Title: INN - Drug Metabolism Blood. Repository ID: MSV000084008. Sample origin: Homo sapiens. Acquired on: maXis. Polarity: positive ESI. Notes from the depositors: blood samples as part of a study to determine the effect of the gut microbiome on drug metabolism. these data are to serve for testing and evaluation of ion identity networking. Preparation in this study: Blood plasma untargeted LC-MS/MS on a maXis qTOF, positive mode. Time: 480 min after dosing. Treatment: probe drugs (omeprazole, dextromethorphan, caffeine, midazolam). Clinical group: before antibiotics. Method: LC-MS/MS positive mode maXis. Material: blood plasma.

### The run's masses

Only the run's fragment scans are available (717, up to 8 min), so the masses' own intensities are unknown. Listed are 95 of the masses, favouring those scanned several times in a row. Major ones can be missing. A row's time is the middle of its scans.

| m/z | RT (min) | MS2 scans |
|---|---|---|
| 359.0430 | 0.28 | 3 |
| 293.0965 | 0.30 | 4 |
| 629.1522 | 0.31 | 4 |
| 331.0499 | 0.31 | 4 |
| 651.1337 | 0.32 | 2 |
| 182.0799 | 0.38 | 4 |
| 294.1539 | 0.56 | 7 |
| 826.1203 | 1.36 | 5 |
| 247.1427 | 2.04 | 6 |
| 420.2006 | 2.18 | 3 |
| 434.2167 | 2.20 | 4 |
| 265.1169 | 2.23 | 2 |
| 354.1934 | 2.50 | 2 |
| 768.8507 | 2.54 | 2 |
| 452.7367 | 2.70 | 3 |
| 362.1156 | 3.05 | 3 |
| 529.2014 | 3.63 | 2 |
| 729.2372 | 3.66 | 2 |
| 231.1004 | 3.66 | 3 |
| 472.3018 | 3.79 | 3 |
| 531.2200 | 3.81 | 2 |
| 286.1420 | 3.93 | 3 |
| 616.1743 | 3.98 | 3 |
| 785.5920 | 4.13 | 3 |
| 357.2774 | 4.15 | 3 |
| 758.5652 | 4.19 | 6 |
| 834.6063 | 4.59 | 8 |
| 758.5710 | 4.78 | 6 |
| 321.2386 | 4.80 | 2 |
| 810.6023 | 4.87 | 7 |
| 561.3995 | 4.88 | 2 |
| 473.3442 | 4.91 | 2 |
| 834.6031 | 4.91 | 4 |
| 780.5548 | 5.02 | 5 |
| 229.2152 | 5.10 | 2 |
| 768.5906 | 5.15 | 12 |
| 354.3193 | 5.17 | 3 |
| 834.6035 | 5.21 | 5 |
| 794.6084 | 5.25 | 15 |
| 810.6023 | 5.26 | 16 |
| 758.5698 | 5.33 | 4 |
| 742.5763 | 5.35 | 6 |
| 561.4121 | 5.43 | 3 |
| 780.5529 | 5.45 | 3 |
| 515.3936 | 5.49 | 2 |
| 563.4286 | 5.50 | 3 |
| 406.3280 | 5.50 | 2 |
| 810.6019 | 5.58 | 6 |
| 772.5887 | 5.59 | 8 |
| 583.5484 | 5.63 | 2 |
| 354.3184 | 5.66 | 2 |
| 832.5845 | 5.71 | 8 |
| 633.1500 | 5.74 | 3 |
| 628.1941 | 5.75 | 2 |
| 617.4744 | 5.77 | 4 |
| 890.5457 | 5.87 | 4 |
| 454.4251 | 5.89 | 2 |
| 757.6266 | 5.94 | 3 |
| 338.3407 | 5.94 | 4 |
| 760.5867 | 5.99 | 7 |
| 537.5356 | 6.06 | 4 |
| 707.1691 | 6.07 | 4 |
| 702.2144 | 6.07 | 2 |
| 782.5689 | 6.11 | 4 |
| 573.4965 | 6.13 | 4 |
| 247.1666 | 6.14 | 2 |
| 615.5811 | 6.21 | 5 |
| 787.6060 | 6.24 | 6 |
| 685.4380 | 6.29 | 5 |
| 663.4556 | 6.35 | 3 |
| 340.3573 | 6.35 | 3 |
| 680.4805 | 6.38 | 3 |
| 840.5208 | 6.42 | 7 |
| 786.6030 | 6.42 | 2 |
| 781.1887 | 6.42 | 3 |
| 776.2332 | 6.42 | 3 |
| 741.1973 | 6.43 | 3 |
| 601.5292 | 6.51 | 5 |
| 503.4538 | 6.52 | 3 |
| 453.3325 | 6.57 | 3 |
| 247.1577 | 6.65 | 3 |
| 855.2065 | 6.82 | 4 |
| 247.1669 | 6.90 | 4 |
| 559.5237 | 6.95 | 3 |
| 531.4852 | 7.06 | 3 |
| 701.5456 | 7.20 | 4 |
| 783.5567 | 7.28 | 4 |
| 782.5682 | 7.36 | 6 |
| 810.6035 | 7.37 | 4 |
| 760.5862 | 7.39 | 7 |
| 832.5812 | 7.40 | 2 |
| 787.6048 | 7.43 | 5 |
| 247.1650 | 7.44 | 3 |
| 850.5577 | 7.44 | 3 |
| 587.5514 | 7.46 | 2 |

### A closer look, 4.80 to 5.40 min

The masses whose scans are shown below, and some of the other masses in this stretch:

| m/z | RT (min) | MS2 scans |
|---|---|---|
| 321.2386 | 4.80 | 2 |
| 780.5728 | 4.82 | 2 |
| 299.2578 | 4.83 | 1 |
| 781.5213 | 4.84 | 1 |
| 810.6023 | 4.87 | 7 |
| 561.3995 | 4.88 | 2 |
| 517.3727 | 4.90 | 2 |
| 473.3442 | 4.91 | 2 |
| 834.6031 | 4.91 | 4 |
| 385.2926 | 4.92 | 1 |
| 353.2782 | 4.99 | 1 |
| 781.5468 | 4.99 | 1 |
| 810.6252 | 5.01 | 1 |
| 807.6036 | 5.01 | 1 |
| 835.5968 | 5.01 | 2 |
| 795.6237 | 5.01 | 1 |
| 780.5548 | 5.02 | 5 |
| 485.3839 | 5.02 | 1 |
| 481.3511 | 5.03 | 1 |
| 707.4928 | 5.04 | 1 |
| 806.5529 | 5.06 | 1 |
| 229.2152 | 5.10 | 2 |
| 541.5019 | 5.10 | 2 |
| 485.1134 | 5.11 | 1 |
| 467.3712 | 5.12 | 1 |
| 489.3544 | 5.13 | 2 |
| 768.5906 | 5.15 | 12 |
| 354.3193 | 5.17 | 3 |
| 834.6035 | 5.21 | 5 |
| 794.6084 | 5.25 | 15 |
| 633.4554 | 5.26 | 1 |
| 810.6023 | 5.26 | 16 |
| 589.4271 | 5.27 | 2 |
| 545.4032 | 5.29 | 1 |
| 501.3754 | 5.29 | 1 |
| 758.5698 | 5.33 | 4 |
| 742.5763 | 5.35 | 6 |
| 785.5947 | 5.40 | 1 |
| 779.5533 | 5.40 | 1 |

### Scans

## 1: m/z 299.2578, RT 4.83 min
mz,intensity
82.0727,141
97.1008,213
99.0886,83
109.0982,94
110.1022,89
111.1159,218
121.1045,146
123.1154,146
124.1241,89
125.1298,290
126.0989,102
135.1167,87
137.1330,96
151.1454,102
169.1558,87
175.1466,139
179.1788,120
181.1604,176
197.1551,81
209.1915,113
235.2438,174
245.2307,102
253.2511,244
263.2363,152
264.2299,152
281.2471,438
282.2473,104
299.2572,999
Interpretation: Composition C18H35O3+; not identified further.
Assigned peaks:
  97.1008: C7H13+
  111.1159: C8H15+
  123.1154: C9H15+
  135.1167: C10H15+
  137.1330: C10H17+
  179.1788: C13H23+
  181.1604: C12H21O+
  197.1551: C12H21O2+
  209.1915: C14H25O+ (loss of C4H10O2)
  235.2438: C17H31+ (loss of CH2O2 + H2O)
  253.2511: C17H33O+ (loss of CH2O2)
  263.2363: C18H31O+ (loss of 2 H2O)
  281.2471: C18H33O2+ (loss of H2O)
  299.2572: C18H35O3+ (precursor)

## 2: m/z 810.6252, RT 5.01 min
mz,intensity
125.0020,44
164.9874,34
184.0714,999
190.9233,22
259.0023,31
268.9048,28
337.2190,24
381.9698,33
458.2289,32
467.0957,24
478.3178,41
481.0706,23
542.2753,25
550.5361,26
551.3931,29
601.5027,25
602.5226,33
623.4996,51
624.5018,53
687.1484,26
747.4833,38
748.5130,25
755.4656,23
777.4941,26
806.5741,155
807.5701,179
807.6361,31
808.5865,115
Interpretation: Tentative composition C45H90NNaO7P+. This ion alone may not settle the call.
Assigned peaks:
  623.4996: C34H72O7P+

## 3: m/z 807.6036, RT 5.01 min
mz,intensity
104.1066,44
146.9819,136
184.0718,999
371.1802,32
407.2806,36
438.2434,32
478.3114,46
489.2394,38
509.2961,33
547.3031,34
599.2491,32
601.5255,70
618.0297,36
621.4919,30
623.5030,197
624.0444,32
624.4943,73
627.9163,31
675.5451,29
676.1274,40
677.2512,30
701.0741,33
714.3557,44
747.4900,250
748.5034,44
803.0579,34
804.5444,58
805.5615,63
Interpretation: Tentative composition C46H84N2O7P+.
Assigned peaks:
  104.1066: C5H14NO+
  184.0718: C5H15NO4P+

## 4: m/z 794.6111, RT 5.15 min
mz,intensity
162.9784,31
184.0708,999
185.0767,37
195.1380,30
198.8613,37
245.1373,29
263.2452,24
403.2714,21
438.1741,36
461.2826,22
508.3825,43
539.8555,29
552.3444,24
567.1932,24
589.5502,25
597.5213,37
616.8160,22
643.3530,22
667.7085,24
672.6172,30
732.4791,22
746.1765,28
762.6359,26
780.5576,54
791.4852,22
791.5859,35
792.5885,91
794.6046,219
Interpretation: Level 3: PC O-38:5 | C46H84NO7P | [M+H]+. Sum composition; the individual chains are not resolved.

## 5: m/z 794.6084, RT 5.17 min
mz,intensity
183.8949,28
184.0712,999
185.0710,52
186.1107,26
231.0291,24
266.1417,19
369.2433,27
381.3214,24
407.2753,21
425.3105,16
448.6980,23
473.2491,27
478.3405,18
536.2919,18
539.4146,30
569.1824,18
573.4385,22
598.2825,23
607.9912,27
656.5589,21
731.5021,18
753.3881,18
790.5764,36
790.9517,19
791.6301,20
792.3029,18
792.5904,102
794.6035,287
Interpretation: Level 3: PC O-38:5 | C46H84NO7P | [M+H]+.
Assigned peaks:
  184.0712: C5H15NO4P+
  794.6035: C46H85NO7P+ (precursor)

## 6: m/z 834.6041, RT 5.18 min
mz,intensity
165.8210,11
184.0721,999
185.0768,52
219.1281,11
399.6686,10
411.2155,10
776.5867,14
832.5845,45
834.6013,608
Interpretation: phosphatidylcholine; PC 40:6; C48H84NO8P; [M+H]+. Only the total of carbons and double bonds is known.
Assigned peaks:
  184.0721: C5H15NO4P+
  834.6013: C48H85NO8P+ (precursor)

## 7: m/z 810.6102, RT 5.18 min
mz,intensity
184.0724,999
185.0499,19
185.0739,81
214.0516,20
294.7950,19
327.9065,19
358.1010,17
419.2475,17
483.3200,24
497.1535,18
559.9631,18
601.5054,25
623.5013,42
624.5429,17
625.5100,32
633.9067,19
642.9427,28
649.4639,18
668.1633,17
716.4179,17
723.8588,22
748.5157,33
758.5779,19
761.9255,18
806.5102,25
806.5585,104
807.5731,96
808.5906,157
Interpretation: Ion C46H85NO8P+, likely [M+H]+ of C46H84NO8P; structure open. Likely class: Glycerophospholipids. This scan alone may not settle the call.
Assigned peaks:
  184.0724: C5H15NO4P+
  623.5013: C34H72O7P+

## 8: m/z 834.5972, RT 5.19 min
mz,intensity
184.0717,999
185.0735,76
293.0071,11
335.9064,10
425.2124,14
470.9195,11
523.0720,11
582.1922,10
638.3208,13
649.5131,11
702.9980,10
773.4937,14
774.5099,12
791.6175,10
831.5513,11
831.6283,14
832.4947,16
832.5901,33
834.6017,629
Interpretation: Level 3: PC 40:6 | C48H84NO8P | [M+H]+. Sum composition; the individual chains are not resolved.
Assigned peaks:
  184.0717: C5H15NO4P+
  834.6017: C48H85NO8P+ (precursor)

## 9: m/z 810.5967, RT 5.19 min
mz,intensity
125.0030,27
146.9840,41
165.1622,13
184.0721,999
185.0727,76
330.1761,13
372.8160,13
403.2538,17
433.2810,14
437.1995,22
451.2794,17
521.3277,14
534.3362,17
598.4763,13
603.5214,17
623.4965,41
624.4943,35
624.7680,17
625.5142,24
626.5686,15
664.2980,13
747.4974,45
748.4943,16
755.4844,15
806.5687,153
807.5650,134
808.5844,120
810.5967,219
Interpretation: Ion C46H85NO8P+, likely [M+H]+ of C46H84NO8P; structure open. Likely class: Glycerophospholipids. This scan alone may not settle the call.
Assigned peaks:
  146.9840: C4H4O4P+
  184.0721: C5H15NO4P+
  623.4965: C34H72O7P+
  810.5967: C46H85NO8P+ (precursor)

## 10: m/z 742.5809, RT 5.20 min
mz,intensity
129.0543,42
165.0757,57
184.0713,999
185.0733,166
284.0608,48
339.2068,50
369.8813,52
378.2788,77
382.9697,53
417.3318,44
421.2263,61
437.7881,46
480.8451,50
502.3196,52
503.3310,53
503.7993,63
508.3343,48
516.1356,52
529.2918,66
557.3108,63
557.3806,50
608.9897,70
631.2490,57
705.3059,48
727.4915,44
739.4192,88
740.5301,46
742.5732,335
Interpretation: Tentatively the lipid PC O-34:3 (C42H80NO7P, [M+H]+). This scan alone may not settle the call.
Assigned peaks:
  129.0543: C6H9O3+
  184.0713: C5H15NO4P+
  417.3318: C27H45O3+
  508.3343: C25H51NO7P+
  742.5732: C42H81NO7P+ (precursor)

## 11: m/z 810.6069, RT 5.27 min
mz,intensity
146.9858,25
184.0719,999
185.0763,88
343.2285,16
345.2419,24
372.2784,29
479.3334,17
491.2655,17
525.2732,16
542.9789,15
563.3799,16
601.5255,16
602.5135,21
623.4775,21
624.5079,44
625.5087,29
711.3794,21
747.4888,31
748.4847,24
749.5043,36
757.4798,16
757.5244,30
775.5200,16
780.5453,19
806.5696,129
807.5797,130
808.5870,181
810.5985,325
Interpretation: Ion C46H85NO8P+, likely [M+H]+ of C46H84NO8P; structure open. Likely class: Glycerophospholipids.
Assigned peaks:
  184.0719: C5H15NO4P+
  624.5079: C37H71NO4P+
  810.5985: C46H85NO8P+ (precursor)

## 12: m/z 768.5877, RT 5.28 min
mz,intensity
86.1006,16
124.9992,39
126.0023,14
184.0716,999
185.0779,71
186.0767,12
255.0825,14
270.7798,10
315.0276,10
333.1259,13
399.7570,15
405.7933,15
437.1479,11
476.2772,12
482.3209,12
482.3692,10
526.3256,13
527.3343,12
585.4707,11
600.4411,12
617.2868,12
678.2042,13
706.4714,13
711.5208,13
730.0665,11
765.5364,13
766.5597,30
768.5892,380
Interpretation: ether phosphatidylcholine; PC O-36:4; C44H82NO7P; [M+H]+. Sum composition; the individual chains are not resolved.
Assigned peaks:
  184.0716: C5H15NO4P+
  768.5892: C44H83NO7P+ (precursor)

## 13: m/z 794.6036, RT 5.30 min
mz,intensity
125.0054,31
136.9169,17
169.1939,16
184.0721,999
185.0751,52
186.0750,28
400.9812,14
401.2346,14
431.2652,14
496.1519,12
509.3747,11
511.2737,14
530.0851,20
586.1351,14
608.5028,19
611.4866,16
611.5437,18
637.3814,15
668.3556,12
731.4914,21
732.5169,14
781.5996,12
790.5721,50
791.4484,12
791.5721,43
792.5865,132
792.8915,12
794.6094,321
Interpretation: [M+H]+ of PC O-38:5, C46H84NO7P (rule-based lipid annotation).
Assigned peaks:
  184.0721: C5H15NO4P+
  794.6094: C46H85NO7P+ (precursor)

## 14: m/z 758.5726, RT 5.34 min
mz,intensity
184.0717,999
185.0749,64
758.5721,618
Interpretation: Tentatively the lipid PC 34:2 (C42H80NO8P, [M+H]+).
Assigned peaks:
  184.0717: C5H15NO4P+
  758.5721: C42H81NO8P+ (precursor)

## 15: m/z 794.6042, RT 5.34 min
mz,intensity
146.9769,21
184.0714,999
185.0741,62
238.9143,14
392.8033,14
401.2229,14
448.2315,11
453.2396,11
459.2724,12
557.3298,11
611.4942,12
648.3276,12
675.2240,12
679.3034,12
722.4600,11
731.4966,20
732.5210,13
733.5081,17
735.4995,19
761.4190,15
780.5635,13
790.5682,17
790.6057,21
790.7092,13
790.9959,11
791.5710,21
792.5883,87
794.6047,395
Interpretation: Tentative composition C46H85NO7P+. Likely class: Glycerophospholipids.
Assigned peaks:
  184.0714: C5H15NO4P+
  794.6047: C46H85NO7P+ (precursor)

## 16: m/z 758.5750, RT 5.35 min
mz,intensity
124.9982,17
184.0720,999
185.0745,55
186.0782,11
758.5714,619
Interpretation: Tentatively the lipid PC 34:2 (C42H80NO8P, [M+H]+).
Assigned peaks:
  184.0720: C5H15NO4P+
  758.5714: C42H81NO8P+ (precursor)

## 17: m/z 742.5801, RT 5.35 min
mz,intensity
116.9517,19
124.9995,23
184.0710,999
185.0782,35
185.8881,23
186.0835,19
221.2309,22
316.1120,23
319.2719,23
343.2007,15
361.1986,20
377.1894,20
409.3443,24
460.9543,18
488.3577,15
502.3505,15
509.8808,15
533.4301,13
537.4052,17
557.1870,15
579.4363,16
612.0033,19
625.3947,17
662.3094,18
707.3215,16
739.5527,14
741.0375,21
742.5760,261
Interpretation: Tentative composition C42H81NO7P+. Likely class: Glycerophospholipids.

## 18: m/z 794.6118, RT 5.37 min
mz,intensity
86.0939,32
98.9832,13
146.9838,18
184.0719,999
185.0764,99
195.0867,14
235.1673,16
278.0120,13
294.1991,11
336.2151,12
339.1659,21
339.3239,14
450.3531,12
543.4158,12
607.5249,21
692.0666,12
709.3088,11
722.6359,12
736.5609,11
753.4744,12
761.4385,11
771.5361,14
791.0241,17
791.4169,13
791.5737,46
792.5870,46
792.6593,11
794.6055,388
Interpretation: Ion C46H85NO7P+, likely [M+H]+ of C46H84NO7P; structure open. Likely class: Glycerophospholipids.
Assigned peaks:
  184.0719: C5H15NO4P+
  794.6055: C46H85NO7P+ (precursor)

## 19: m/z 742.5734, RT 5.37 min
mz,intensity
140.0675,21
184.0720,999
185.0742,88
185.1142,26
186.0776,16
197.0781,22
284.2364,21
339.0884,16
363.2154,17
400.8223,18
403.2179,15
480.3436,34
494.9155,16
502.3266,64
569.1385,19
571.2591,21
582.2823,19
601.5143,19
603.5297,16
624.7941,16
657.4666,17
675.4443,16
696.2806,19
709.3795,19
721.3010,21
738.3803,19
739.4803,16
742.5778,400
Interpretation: ether phosphatidylcholine; PC O-34:3; C42H80NO7P; [M+H]+.
Assigned peaks:
  184.0720: C5H15NO4P+
  502.3266: C26H49NO6P+
  742.5778: C42H81NO7P+ (precursor)

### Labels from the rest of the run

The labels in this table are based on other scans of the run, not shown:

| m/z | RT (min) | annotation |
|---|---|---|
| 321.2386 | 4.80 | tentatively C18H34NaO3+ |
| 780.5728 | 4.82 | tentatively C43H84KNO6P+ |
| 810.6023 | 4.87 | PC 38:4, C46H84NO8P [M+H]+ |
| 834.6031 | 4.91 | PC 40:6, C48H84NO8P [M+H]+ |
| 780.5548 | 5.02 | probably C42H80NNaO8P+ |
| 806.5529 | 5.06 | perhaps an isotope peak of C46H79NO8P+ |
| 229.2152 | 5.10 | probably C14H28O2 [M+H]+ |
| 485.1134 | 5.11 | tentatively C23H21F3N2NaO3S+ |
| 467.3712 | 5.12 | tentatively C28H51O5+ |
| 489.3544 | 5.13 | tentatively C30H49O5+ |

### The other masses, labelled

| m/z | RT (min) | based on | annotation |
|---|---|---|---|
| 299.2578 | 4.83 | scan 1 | C18H35O3+ |
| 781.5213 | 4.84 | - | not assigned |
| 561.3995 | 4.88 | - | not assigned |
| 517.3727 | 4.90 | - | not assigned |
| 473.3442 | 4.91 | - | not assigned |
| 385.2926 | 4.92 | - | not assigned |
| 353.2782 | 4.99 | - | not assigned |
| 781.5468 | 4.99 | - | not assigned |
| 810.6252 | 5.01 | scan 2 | tentatively C45H90NNaO7P+ |
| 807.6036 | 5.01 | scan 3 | tentatively C46H84N2O7P+ |
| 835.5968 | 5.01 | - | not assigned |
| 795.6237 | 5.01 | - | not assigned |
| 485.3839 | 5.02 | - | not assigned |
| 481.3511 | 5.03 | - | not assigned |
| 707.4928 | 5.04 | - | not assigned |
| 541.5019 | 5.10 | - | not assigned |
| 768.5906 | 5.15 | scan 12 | PC O-36:4, C44H82NO7P [M+H]+ |
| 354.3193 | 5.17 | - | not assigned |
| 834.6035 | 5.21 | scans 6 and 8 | PC 40:6, C48H84NO8P [M+H]+ |
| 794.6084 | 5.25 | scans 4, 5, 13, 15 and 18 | PC O-38:5, C46H84NO7P [M+H]+ |
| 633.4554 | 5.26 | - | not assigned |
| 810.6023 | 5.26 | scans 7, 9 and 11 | probably C46H84NO8P [M+H]+ |
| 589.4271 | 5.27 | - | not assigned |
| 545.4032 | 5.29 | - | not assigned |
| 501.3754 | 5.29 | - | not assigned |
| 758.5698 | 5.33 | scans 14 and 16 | tentatively PC 34:2, C42H80NO8P [M+H]+ |
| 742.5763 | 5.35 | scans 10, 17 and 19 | PC O-34:3, C42H80NO7P [M+H]+ |
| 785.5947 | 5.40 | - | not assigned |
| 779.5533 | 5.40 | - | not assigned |